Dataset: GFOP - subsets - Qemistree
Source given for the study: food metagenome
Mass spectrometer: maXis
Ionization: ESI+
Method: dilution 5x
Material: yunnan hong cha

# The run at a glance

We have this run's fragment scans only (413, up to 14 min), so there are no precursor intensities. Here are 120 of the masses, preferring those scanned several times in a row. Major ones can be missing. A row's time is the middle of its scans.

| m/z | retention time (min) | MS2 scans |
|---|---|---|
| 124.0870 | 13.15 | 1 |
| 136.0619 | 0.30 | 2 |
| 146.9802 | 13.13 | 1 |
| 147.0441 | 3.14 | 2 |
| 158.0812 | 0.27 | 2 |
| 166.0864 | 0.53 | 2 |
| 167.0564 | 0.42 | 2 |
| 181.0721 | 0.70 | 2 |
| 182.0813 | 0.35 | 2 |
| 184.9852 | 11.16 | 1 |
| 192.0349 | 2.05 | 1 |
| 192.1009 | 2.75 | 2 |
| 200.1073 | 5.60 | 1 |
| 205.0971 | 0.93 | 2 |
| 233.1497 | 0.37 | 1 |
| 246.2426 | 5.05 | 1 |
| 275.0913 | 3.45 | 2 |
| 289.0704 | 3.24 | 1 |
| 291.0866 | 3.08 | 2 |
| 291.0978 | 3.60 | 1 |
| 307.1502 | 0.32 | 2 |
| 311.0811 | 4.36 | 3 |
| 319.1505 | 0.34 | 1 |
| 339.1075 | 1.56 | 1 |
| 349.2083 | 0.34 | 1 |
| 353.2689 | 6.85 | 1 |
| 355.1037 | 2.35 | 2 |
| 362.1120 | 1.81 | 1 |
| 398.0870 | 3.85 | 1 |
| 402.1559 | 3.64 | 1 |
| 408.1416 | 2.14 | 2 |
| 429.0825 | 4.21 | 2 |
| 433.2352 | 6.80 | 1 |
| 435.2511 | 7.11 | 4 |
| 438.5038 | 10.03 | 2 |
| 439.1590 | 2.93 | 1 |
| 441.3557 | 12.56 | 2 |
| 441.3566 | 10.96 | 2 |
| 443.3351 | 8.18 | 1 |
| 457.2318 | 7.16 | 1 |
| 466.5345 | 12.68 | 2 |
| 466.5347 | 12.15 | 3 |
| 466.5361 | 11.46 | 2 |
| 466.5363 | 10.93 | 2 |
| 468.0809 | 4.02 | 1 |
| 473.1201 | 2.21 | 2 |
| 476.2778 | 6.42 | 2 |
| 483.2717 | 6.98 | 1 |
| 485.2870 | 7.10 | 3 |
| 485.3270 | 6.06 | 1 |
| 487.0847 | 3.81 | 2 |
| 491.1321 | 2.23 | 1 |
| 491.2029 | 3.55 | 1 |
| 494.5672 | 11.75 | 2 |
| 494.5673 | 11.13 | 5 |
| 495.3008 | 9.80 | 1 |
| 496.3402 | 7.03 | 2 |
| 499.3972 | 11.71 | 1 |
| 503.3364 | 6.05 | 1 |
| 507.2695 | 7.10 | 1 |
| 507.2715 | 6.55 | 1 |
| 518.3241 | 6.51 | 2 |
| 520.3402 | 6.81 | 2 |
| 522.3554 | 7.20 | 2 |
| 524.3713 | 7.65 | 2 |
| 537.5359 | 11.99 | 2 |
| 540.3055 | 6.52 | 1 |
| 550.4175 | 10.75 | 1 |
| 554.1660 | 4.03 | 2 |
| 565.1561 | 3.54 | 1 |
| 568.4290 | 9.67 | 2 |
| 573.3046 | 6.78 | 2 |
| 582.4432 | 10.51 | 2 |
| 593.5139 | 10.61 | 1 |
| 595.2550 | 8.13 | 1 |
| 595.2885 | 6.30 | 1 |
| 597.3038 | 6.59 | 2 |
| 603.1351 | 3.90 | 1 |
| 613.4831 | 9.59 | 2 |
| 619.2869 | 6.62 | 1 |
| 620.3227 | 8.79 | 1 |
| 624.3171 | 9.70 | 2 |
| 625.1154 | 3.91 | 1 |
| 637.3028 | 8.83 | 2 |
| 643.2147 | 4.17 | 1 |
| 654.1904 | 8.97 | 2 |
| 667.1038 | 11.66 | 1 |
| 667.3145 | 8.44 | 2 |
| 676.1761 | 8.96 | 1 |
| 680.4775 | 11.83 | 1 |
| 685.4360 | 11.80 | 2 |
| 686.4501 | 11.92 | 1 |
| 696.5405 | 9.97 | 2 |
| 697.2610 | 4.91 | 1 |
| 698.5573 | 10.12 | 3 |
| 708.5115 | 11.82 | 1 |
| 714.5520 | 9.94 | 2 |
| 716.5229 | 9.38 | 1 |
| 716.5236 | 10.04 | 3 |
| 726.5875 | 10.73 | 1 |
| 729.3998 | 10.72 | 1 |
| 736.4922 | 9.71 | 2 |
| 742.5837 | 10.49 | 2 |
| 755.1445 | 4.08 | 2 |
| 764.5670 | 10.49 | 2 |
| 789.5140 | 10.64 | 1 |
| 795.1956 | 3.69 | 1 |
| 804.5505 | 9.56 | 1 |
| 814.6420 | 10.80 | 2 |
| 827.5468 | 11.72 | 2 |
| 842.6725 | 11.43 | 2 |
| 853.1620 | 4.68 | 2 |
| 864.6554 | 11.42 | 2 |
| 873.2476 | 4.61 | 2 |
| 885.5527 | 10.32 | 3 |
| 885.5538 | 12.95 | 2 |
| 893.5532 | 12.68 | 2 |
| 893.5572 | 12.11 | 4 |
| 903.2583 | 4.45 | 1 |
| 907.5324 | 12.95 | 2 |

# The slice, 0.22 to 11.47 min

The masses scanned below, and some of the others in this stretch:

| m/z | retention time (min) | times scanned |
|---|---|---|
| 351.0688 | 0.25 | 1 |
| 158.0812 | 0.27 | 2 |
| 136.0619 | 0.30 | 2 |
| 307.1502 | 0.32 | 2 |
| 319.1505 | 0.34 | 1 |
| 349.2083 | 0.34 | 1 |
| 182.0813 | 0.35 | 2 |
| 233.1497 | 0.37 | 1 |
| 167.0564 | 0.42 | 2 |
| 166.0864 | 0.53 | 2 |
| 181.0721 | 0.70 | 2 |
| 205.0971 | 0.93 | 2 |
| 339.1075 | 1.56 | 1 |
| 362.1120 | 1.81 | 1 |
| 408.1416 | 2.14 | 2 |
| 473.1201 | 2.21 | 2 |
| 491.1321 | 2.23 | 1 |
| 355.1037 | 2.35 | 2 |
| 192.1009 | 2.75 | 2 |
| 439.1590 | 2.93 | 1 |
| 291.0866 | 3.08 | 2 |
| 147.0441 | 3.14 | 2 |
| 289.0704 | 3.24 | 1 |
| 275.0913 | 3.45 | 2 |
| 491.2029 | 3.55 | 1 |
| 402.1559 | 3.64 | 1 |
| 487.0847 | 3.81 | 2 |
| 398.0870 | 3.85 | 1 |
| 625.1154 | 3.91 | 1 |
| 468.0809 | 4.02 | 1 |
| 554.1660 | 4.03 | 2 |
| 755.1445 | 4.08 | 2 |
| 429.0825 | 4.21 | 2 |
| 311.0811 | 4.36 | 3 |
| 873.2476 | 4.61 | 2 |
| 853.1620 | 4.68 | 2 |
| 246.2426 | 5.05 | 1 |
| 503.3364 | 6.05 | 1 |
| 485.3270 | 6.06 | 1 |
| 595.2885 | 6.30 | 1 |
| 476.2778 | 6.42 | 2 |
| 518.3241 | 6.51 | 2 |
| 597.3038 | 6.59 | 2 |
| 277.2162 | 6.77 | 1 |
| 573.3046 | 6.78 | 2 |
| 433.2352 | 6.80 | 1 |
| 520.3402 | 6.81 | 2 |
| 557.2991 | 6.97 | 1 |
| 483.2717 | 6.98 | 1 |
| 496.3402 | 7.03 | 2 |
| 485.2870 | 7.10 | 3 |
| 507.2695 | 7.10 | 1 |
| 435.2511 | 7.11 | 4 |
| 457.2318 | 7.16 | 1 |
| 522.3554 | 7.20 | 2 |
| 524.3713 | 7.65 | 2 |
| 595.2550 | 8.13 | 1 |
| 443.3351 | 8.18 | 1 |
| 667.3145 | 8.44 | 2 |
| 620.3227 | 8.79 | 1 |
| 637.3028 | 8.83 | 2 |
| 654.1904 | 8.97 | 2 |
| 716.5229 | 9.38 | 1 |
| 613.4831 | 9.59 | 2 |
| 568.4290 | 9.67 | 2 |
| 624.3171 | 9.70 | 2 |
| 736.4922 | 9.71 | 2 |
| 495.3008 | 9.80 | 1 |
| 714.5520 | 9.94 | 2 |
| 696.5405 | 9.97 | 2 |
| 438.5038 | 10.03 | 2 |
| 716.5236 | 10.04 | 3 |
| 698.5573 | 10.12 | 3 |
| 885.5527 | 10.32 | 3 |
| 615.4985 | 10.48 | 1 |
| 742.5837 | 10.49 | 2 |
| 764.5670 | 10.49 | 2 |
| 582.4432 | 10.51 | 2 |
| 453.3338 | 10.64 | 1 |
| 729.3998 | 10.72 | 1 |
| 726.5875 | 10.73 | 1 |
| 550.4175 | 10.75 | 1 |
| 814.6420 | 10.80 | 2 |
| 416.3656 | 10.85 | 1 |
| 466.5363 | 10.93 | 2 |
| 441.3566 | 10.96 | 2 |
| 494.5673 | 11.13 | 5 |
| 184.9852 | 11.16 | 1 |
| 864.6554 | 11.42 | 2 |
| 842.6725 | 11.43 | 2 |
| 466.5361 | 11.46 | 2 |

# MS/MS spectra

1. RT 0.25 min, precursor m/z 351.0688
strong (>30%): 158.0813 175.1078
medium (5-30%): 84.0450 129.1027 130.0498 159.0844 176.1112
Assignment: Small ions: 158.0813 C7H12NO3+, 130.0498 C5H8NO3+, 129.1027 C6H13N2O+, 84.0450 C4H6NO+. Candidate ion formulas, none certain: C12H19N2O6S2+ 0.14.

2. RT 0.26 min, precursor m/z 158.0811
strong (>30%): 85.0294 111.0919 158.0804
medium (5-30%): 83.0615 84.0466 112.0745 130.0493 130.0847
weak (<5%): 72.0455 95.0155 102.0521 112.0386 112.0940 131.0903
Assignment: The ion is C7H12NO3+. This ion alone may not settle the call.

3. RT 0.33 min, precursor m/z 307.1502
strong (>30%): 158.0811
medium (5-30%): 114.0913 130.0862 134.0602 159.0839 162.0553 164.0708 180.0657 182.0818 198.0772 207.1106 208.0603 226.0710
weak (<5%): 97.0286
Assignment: Tentative composition C12H23N2O7+.
Fragment ions:
  226.0710: C10H12NO5+
  208.0603: C10H10NO4+
  182.0818: C9H12NO3+
  180.0657: C9H10NO3+
  164.0708: C9H10NO2+
  162.0553: C9H8NO2+
  158.0811: C7H12NO3+
  134.0602: C8H8NO+
  130.0862: C6H12NO2+
  114.0913: C6H12NO+
  97.0286: C5H5O2+

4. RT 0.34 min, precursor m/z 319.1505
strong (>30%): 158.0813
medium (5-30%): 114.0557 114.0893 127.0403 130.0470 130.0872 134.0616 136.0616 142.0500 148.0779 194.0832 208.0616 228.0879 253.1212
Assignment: Tentative composition C13H23N2O7+. This ion alone may not settle the call.
Fragment ions:
  158.0813: C7H12NO3+
  142.0500: C6H8NO3+
  130.0872: C6H12NO2+
  114.0557: C5H8NO2+

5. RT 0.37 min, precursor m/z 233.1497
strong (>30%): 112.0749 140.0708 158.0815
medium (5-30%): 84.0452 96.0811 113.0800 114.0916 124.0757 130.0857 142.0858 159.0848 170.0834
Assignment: C10H21N2O4+; most likely C10H20N2O4 as [M+H]+. No structure assigned. Class: Carboxylic acids and derivatives.
Structure candidates for C10H20N2O4 [M+H]+, most likely first:
  CCNC(=O)CCC(NCC(C)O)C(=O)O (in silico) (17%)
  not listed (83%)
Fragment ions:
  158.0815: C7H12NO3+ (C3H9NO lost)
  142.0858: C7H12NO2+ (C3H9NO2 lost)
  140.0708: C7H10NO2+
  130.0857: C6H12NO2+
  124.0757: C7H10NO+
  114.0916: C6H12NO+
  112.0749: C6H10NO+
  96.0811: C6H10N+
  84.0452: C4H6NO+

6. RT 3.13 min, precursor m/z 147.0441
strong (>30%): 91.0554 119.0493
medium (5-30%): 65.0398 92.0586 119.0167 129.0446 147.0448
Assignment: The ion is C9H7O2+. This ion alone may not settle the call.

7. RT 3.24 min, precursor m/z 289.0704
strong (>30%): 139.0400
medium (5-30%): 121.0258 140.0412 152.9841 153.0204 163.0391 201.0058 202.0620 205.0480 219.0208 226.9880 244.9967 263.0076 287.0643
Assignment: The ion is C15H13O6+. A better scan would help confirm this.

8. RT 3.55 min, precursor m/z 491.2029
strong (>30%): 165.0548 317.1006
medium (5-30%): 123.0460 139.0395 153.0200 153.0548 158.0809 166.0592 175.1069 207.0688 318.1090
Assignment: Small ions: 158.0809 C7H12NO3+, 153.0548 C8H9O3+, 139.0395 C7H7O3+.

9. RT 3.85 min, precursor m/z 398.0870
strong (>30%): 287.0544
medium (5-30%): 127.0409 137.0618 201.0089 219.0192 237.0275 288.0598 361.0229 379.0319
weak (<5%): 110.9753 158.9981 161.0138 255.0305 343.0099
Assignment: Candidate ion formulas, none certain: C12H20N3O10S+ 0.37.

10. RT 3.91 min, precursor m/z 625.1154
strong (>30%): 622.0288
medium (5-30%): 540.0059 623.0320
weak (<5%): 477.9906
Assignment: The ion is C28H26NaO15+. This ion alone may not settle the call. Much of the strong signal is not assigned to this ion.

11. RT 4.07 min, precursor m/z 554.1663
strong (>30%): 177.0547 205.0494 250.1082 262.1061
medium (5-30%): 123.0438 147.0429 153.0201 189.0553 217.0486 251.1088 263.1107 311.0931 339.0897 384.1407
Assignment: Tentatively Purines I-IV gallate, CCN1C(=O)CCC1c1c(O)cc(O)c2c1OC(c1ccc(O)c(O)c1)C(OC(=O)c1cc(O)c(O)c(O)c1)C2 (C28H27NO11, [M+H]+).
Structure candidates for C28H27NO11 [M+H]+, most likely first:
  Purines I-IV gallate, CCN1C(=O)CCC1c1c(O)cc(O)c2c1OC(c1ccc(O)c(O)c1)C(OC(=O)c1cc(O)c(O)c(O)c1)C2 (57%)
  not listed (43%)
Fragment ions:
  339.0897: C22H13NO3+•
  311.0931: C21H13NO2+•
  250.1082: C13H16NO4+
  205.0494: C11H9O4+
  189.0553: C11H9O3+
  177.0547: C10H9O3+
  123.0438: C7H7O2+

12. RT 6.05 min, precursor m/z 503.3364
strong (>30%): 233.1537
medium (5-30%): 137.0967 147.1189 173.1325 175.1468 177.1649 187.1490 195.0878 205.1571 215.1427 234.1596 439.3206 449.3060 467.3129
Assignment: C30H47O6+; most likely C30H46O6 as [M+H]+. No structure assigned.
Fragment ions:
  449.3060: C30H41O3+ (3 H2O lost)
  439.3206: C29H43O3+ (CH2O2 + H2O lost)
  233.1537: C15H21O2+
  215.1427: C15H19O+
  187.1490: C14H19+
  173.1325: C13H17+
  137.0967: C9H13O+

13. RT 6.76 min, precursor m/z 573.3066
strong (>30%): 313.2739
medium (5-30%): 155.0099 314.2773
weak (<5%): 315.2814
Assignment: Probably LPI 16:0, C25H49O12P, as [M+H]+.
Fragment ions:
  313.2739: C19H37O3+
  155.0099: C3H8O5P+

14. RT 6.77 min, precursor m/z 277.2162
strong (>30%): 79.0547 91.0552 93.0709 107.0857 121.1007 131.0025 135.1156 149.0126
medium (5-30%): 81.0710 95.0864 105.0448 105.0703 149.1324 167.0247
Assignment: The ion is C18H29O2+. Class: Fatty Acyls. A better scan would help confirm this.
Fragment ions:
  149.1324: C11H17+
  121.1007: C9H13+
  107.0857: C8H11+
  105.0703: C8H9+
  95.0864: C7H11+
  93.0709: C7H9+
  91.0552: C7H7+
  79.0547: C6H7+

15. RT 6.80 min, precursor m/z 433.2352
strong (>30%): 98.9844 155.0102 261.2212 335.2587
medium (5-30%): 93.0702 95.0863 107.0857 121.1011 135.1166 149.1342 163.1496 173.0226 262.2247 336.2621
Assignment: C21H38O7P+; most likely C21H37O7P as [M+H]+. No structure assigned. Class: Glycerophospholipids.
Fragment ions:
  335.2587: C21H35O3+ (H3PO4 lost)
  261.2212: C18H29O+
  155.0102: C3H8O5P+
  135.1166: C10H15+
  121.1011: C9H13+
  107.0857: C8H11+
  98.9844: H4O4P+
  95.0863: C7H11+
  93.0702: C7H9+

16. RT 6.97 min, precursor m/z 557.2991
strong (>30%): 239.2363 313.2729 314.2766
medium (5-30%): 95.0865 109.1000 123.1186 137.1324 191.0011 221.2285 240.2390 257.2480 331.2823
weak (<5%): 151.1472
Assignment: A weak lead: SQMG 16:0, C25H48O11S, [M+H]+.
Fragment ions:
  313.2729: C19H37O3+
  257.2480: C16H33O2+
  239.2363: C16H31O+
  191.0011: C6H7O5S+
  137.1324: C10H17+
  95.0865: C7H11+

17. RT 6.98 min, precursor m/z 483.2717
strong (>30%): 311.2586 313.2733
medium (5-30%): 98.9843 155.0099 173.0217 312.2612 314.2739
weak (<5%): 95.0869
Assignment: A weak lead: LPG 16:1, C22H43O9P, [M+H]+.
Fragment ions:
  313.2733: C19H37O3+
  311.2586: C19H35O3+
  173.0217: C3H10O6P+
  155.0099: C3H8O5P+
  98.9843: H4O4P+

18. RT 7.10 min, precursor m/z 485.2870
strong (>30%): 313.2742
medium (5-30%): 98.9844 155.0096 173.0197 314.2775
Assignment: LPG 16:0, C22H45O9P, [M+H]+ (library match).
Fragment ions:
  313.2742: C19H37O3+
  155.0096: C3H8O5P+

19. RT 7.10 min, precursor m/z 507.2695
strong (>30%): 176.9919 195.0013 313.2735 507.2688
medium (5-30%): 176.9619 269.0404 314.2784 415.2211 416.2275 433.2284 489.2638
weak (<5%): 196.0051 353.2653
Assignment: Elutes with scan 18, and together they fit one molecule, C22H45O9P, as [M+H]+ there and [M+Na]+ here. The ion is then C22H45NaO9P+.
Fragment ions:
  507.2688: C22H45NaO9P+ (precursor)
  415.2211: C19H37NaO6P+ (C3H8O3 lost)
  353.2653: C19H38NaO4+
  313.2735: C19H37O3+
  269.0404: C6H15NaO8P+
  176.9919: C3H7NaO5P+

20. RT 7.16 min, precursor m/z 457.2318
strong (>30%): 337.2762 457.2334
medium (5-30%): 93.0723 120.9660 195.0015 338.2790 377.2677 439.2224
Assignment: The ion is C21H39NaO7P+. This ion alone may not settle the call.

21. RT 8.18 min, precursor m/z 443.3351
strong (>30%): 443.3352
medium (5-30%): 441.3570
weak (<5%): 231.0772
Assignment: Tentative composition C23H48NaO6+. This ion alone may not settle the call.

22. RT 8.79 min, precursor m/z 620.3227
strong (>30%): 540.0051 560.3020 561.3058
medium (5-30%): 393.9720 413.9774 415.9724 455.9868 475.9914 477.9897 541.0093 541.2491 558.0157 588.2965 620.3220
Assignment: Losses from the precursor: CH4O to 588.2965, C2H4O2 to 560.3020.

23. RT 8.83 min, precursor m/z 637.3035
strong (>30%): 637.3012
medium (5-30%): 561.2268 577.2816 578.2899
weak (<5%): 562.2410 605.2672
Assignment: Tentative composition C37H41N4O6+. Class: Tetrapyrroles and derivatives.
Structure candidates for C37H40N4O6 [M+H]+, most likely first:
  C=Cc1c(C)c2cc3[nH]c(cc4nc(c(CC(=O)OC)c5nc(cc1[nH]2)C(C)=C5C(=O)OC)C(CCC(=O)OC)C4C)c(C)c3C=C (40%)
  C=Cc1c(C)c2cc3nc(c(CC(=O)OC)c4nc(cc5[nH]c(cc1[nH]2)c(C)c5CC)C(C)=C4C(=O)OC)C(=CCC(=O)OC)C3C (15%)
  not listed (45%)
Fragment ions:
  637.3012: C37H41N4O6+ (precursor)
  577.2816: C35H37N4O4+ (C2H4O2 lost)

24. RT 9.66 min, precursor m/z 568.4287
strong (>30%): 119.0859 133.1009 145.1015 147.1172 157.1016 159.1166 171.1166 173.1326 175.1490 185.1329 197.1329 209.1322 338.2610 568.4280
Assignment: Small ions: 173.1326 C13H17+, 171.1166 C13H15+, 159.1166 C12H15+, 157.1016 C12H13+, 147.1172 C11H15+, 145.1015 C11H13+, 133.1009 C10H13+, 119.0859 C9H11+.

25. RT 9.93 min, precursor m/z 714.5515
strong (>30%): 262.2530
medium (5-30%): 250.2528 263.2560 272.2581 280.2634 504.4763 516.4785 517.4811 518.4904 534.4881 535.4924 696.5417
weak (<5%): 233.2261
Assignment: A weak lead: HexCer 34:2;O3, C40H75NO9, [M+H]+.
Fragment ions:
  696.5417: C40H74NO8+ (H2O lost)
  534.4881: C34H64NO3+
  516.4785: C34H62NO2+
  504.4763: C33H62NO2+
  280.2634: C18H34NO+
  272.2581: C16H34NO2+
  262.2530: C18H32N+
  250.2528: C17H32N+
  233.2261: C17H29+

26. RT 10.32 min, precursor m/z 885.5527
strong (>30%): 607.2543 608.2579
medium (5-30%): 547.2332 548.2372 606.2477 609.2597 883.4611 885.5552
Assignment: C55H73N4O6+; most likely C55H72N4O6 as [M+H]+. No structure assigned. Class: Tetrapyrroles and derivatives.
Fragment ions:
  885.5552: C55H73N4O6+ (precursor)
  607.2543: C35H35N4O6+
  606.2477: C35H34N4O6+•
  547.2332: C33H31N4O4+

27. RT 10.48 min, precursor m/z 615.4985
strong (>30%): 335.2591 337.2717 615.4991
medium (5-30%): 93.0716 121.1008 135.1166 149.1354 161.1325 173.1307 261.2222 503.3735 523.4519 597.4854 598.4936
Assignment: The ion is C39H67O5+.

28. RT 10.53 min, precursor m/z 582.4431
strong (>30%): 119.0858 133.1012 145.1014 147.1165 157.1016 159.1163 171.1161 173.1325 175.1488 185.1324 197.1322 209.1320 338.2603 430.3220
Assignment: Small ions: 173.1325 C13H17+, 159.1163 C12H15+, 157.1016 C12H13+, 147.1165 C11H15+, 145.1014 C11H13+, 133.1012 C10H13+, 119.0858 C9H11+.

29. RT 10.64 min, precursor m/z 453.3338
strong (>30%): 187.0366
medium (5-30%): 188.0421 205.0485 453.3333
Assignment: Tentative composition C28H46NaO3+.
Structure candidates for C28H46O3 [M+Na]+, most likely first:
  Cc1c(O)cc2c(c1C=O)OC(C)(CCCC(C)CCCC(C)CCCC(C)C)CC2 (11%)
  Cc1cc(O)c(C=O)c2c1OC(C)(CCCC(C)CCCC(C)CCCC(C)C)CC2 (10%)
  CC(=O)c1c(O)ccc2c1OC(C)(CCCC(C)CCCC(C)CCCC(C)C)CC2 (6%)
  CC(=O)c1cc2c(cc1O)OC(C)(CCCC(C)CCCC(C)CCCC(C)C)CC2 (4%)
  not listed (69%)
Fragment ions:
  453.3333: C28H46NaO3+ (precursor)
  187.0366: C9H8NaO3+

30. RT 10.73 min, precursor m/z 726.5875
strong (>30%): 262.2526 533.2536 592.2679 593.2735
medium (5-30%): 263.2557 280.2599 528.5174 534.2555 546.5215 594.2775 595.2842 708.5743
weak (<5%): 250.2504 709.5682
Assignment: The ion is C42H80NO8+. Much of the strong signal is not assigned to this ion.

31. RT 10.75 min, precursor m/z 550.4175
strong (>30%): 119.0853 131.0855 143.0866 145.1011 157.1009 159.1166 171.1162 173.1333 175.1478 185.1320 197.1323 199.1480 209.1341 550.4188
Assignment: Small ions: 159.1166 C12H15+, 157.1009 C12H13+, 145.1011 C11H13+, 131.0855 C10H11+, 119.0853 C9H11+.

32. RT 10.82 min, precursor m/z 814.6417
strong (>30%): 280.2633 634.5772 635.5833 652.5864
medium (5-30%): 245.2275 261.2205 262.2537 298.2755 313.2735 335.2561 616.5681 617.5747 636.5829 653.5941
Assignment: A weak lead: HexCer 40:2;O4, C46H87NO10, [M+H]+.
Fragment ions:
  652.5864: C40H78NO5+
  634.5772: C40H76NO4+
  616.5681: C40H74NO3+
  313.2735: C19H37O3+
  280.2633: C18H34NO+
  262.2537: C18H32N+
  261.2205: C18H29O+

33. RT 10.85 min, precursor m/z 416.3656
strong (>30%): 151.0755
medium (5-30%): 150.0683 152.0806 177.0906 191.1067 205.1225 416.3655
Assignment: Candidate ion formulas, none certain: C24H51NO2P+ 0.11.

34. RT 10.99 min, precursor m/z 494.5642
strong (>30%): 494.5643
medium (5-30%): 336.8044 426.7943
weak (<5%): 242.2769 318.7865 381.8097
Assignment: Reads as inorganic or metal-containing ion.

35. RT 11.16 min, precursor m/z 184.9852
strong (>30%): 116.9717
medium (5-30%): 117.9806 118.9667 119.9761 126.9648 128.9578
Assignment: Reads as inorganic or metal-containing ion.

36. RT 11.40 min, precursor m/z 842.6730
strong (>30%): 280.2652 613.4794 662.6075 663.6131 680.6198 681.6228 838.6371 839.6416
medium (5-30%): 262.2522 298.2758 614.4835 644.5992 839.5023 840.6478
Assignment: The ion is C48H92NO10+. A better scan would help confirm this.

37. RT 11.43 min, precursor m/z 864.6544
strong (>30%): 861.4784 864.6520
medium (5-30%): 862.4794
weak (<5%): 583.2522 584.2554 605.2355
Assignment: The ion is C48H91NNaO10+. This ion alone may not settle the call.

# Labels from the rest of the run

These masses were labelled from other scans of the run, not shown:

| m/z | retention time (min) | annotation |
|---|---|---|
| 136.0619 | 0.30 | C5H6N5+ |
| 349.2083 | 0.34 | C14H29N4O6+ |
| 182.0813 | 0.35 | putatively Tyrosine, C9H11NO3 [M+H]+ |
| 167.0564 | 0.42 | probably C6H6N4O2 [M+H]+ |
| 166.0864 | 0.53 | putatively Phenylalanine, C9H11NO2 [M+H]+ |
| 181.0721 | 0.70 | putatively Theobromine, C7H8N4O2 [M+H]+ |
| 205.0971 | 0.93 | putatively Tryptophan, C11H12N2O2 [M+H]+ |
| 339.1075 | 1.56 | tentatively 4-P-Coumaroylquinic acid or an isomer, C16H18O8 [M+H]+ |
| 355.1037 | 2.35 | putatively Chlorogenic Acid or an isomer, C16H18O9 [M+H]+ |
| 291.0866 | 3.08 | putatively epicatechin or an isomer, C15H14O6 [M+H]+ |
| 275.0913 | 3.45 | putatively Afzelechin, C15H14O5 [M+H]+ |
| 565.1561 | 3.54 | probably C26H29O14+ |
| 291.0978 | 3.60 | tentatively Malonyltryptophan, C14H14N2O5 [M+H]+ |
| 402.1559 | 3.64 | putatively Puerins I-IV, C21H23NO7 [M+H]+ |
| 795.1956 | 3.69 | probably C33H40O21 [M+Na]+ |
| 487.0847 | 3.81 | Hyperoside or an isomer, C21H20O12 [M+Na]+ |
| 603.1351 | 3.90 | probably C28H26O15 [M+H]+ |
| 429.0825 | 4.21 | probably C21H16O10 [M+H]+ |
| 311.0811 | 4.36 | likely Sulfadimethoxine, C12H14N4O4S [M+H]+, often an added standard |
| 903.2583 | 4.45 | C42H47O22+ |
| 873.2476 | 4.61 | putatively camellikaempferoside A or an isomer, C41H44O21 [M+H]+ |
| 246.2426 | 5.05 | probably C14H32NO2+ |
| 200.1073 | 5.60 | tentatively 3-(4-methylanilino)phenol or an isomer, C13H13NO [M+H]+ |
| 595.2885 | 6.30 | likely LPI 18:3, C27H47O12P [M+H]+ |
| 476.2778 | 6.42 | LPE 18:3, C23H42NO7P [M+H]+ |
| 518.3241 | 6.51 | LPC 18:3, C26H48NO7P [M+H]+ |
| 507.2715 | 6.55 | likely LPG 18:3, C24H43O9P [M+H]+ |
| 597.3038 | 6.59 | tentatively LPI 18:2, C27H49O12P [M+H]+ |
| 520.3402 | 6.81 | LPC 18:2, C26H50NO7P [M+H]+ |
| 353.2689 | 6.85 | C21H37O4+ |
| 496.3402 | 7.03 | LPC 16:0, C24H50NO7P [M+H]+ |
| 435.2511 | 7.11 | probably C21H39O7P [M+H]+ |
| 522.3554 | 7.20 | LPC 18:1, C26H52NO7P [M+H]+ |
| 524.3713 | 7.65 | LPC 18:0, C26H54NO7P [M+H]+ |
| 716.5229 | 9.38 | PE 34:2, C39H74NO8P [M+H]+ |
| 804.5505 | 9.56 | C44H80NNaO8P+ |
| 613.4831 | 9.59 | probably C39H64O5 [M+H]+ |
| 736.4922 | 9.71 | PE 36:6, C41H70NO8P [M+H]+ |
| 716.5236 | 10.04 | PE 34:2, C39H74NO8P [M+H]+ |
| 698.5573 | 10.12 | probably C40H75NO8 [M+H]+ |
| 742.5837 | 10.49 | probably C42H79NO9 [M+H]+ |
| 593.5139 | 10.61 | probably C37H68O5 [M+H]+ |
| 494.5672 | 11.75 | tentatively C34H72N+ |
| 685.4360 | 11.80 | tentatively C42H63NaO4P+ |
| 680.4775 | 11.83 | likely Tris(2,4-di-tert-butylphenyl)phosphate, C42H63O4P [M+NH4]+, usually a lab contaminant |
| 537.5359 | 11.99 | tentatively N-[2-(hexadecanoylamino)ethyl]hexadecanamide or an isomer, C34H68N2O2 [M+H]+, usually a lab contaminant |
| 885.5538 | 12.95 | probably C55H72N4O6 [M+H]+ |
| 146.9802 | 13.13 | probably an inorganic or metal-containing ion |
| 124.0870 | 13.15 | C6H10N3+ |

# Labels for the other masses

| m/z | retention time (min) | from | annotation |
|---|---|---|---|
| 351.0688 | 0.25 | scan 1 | not assigned |
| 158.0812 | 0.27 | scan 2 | probably C7H12NO3+ |
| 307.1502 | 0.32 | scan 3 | tentatively C12H23N2O7+ |
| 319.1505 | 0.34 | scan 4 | tentatively C13H23N2O7+ |
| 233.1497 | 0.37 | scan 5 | probably C10H20N2O4 [M+H]+ |
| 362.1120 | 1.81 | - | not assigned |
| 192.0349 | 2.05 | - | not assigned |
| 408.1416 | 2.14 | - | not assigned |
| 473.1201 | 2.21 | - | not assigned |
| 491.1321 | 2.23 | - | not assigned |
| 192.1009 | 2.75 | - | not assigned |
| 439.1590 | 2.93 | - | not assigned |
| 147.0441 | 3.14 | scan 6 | probably C9H7O2+ |
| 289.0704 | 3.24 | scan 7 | probably C15H13O6+ |
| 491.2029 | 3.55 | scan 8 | not assigned |
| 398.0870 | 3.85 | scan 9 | not assigned |
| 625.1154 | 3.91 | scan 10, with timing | probably [M+Na]+ of the molecule that gives 603.1351 (C28H26O15) |
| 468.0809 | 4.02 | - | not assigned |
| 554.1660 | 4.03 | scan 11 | tentatively Purines I-IV gallate, C28H27NO11 [M+H]+ |
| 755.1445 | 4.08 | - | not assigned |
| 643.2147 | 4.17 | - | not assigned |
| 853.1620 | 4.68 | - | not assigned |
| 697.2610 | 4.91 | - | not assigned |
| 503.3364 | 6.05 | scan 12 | probably C30H46O6 [M+H]+ |
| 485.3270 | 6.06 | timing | probably [M+H-H2O]+ of the molecule that gives 503.3364 (C30H46O6) |
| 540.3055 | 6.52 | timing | probably [M+Na]+ of the molecule that gives 518.3241 (LPC 18:3) |
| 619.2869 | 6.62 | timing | probably [M+Na]+ of the molecule that gives 597.3038 (tentatively LPI 18:2) |
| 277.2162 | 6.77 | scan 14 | probably C18H29O2+ |
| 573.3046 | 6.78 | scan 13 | likely LPI 16:0, C25H49O12P [M+H]+ |
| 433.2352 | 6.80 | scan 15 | probably C21H37O7P [M+H]+ |
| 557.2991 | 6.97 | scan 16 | tentatively SQMG 16:0, C25H48O11S [M+H]+ |
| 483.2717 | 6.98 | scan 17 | tentatively LPG 16:1, C22H43O9P [M+H]+ |
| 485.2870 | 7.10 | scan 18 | putatively LPG 16:0, C22H45O9P [M+H]+ |
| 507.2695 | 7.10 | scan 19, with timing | probably [M+Na]+ of the molecule that gives 485.2870 (putatively LPG 16:0) |
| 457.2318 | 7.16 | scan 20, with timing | probably [M+Na]+ of the molecule that gives 435.2511 (C21H39O7P) |
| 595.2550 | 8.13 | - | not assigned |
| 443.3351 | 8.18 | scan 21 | tentatively C23H48NaO6+ |
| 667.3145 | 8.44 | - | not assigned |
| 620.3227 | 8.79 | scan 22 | not assigned |
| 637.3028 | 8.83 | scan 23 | tentatively C37H41N4O6+ |
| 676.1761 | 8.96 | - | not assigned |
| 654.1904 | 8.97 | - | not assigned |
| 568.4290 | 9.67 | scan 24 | not assigned |
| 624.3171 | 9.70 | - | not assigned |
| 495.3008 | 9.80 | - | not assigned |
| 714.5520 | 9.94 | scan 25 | tentatively HexCer 34:2;O3, C40H75NO9 [M+H]+ |
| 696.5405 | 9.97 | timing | probably [M+H-H2O]+ of the molecule that gives 714.5520 (tentatively HexCer 34:2;O3) |
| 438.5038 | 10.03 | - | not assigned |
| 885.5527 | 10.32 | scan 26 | probably C55H72N4O6 [M+H]+ |
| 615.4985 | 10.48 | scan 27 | probably C39H67O5+ |
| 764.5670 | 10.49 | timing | probably [M+Na]+ of the molecule that gives 742.5837 (C42H79NO9) |
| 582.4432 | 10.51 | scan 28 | not assigned |
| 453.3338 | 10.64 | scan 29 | tentatively C28H46NaO3+ |
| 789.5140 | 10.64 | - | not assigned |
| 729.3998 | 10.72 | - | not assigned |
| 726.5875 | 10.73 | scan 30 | probably C42H80NO8+ (the spectrum may be mixed) |
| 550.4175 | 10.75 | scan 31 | not assigned |
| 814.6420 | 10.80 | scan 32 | tentatively HexCer 40:2;O4, C46H87NO10 [M+H]+ |
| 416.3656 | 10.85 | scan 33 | not assigned |
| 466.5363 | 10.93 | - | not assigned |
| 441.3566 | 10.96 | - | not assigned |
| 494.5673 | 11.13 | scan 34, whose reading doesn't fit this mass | not assigned |
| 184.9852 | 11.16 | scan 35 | probably an inorganic or metal-containing ion |
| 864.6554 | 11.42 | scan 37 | probably C48H91NNaO10+ |
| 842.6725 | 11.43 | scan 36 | probably C48H92NO10+ |
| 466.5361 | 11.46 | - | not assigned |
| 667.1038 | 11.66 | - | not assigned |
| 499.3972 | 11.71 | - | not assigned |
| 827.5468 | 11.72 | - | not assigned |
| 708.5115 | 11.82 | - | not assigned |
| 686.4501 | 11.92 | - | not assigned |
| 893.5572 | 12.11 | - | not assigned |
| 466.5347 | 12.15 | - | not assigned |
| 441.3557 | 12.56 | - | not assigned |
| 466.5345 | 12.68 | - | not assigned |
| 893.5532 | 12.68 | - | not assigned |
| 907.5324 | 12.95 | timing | probably [M+Na]+ of the molecule that gives 885.5538 (C55H72N4O6) |

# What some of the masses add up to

- At 3.90 min, 2 masses probably come from one molecule, C28H26O15: 603.1351 [M+H]+ and 625.1154 [M+Na]+.
- At 6.05 min, 2 masses probably come from one molecule, C30H46O6: 503.3364 [M+H]+ and 485.3270 [M+H-H2O]+.
- At 6.51 min, 2 masses probably come from one molecule, LPC 18:3 (C26H48NO7P): 518.3241 [M+H]+ and 540.3055 [M+Na]+.
- At 6.59 min, 2 masses probably come from one molecule, tentatively LPI 18:2 (C27H49O12P): 597.3038 [M+H]+ and 619.2869 [M+Na]+.
- At 7.10 min, 2 masses probably come from one molecule, putatively LPG 16:0 (C22H45O9P): 485.2870 [M+H]+ and 507.2695 [M+Na]+.
- At 7.11 min, 2 masses probably come from one molecule, C21H39O7P: 435.2511 [M+H]+ and 457.2318 [M+Na]+.
- At 9.94 min, 2 masses probably come from one molecule, tentatively HexCer 34:2;O3 (C40H75NO9): 714.5520 [M+H]+ and 696.5405 [M+H-H2O]+.
- At 10.49 min, 2 masses probably come from one molecule, C42H79NO9: 742.5837 [M+H]+ and 764.5670 [M+Na]+.
- At 12.95 min, 2 masses probably come from one molecule, C55H72N4O6: 885.5538 [M+H]+ and 907.5324 [M+Na]+.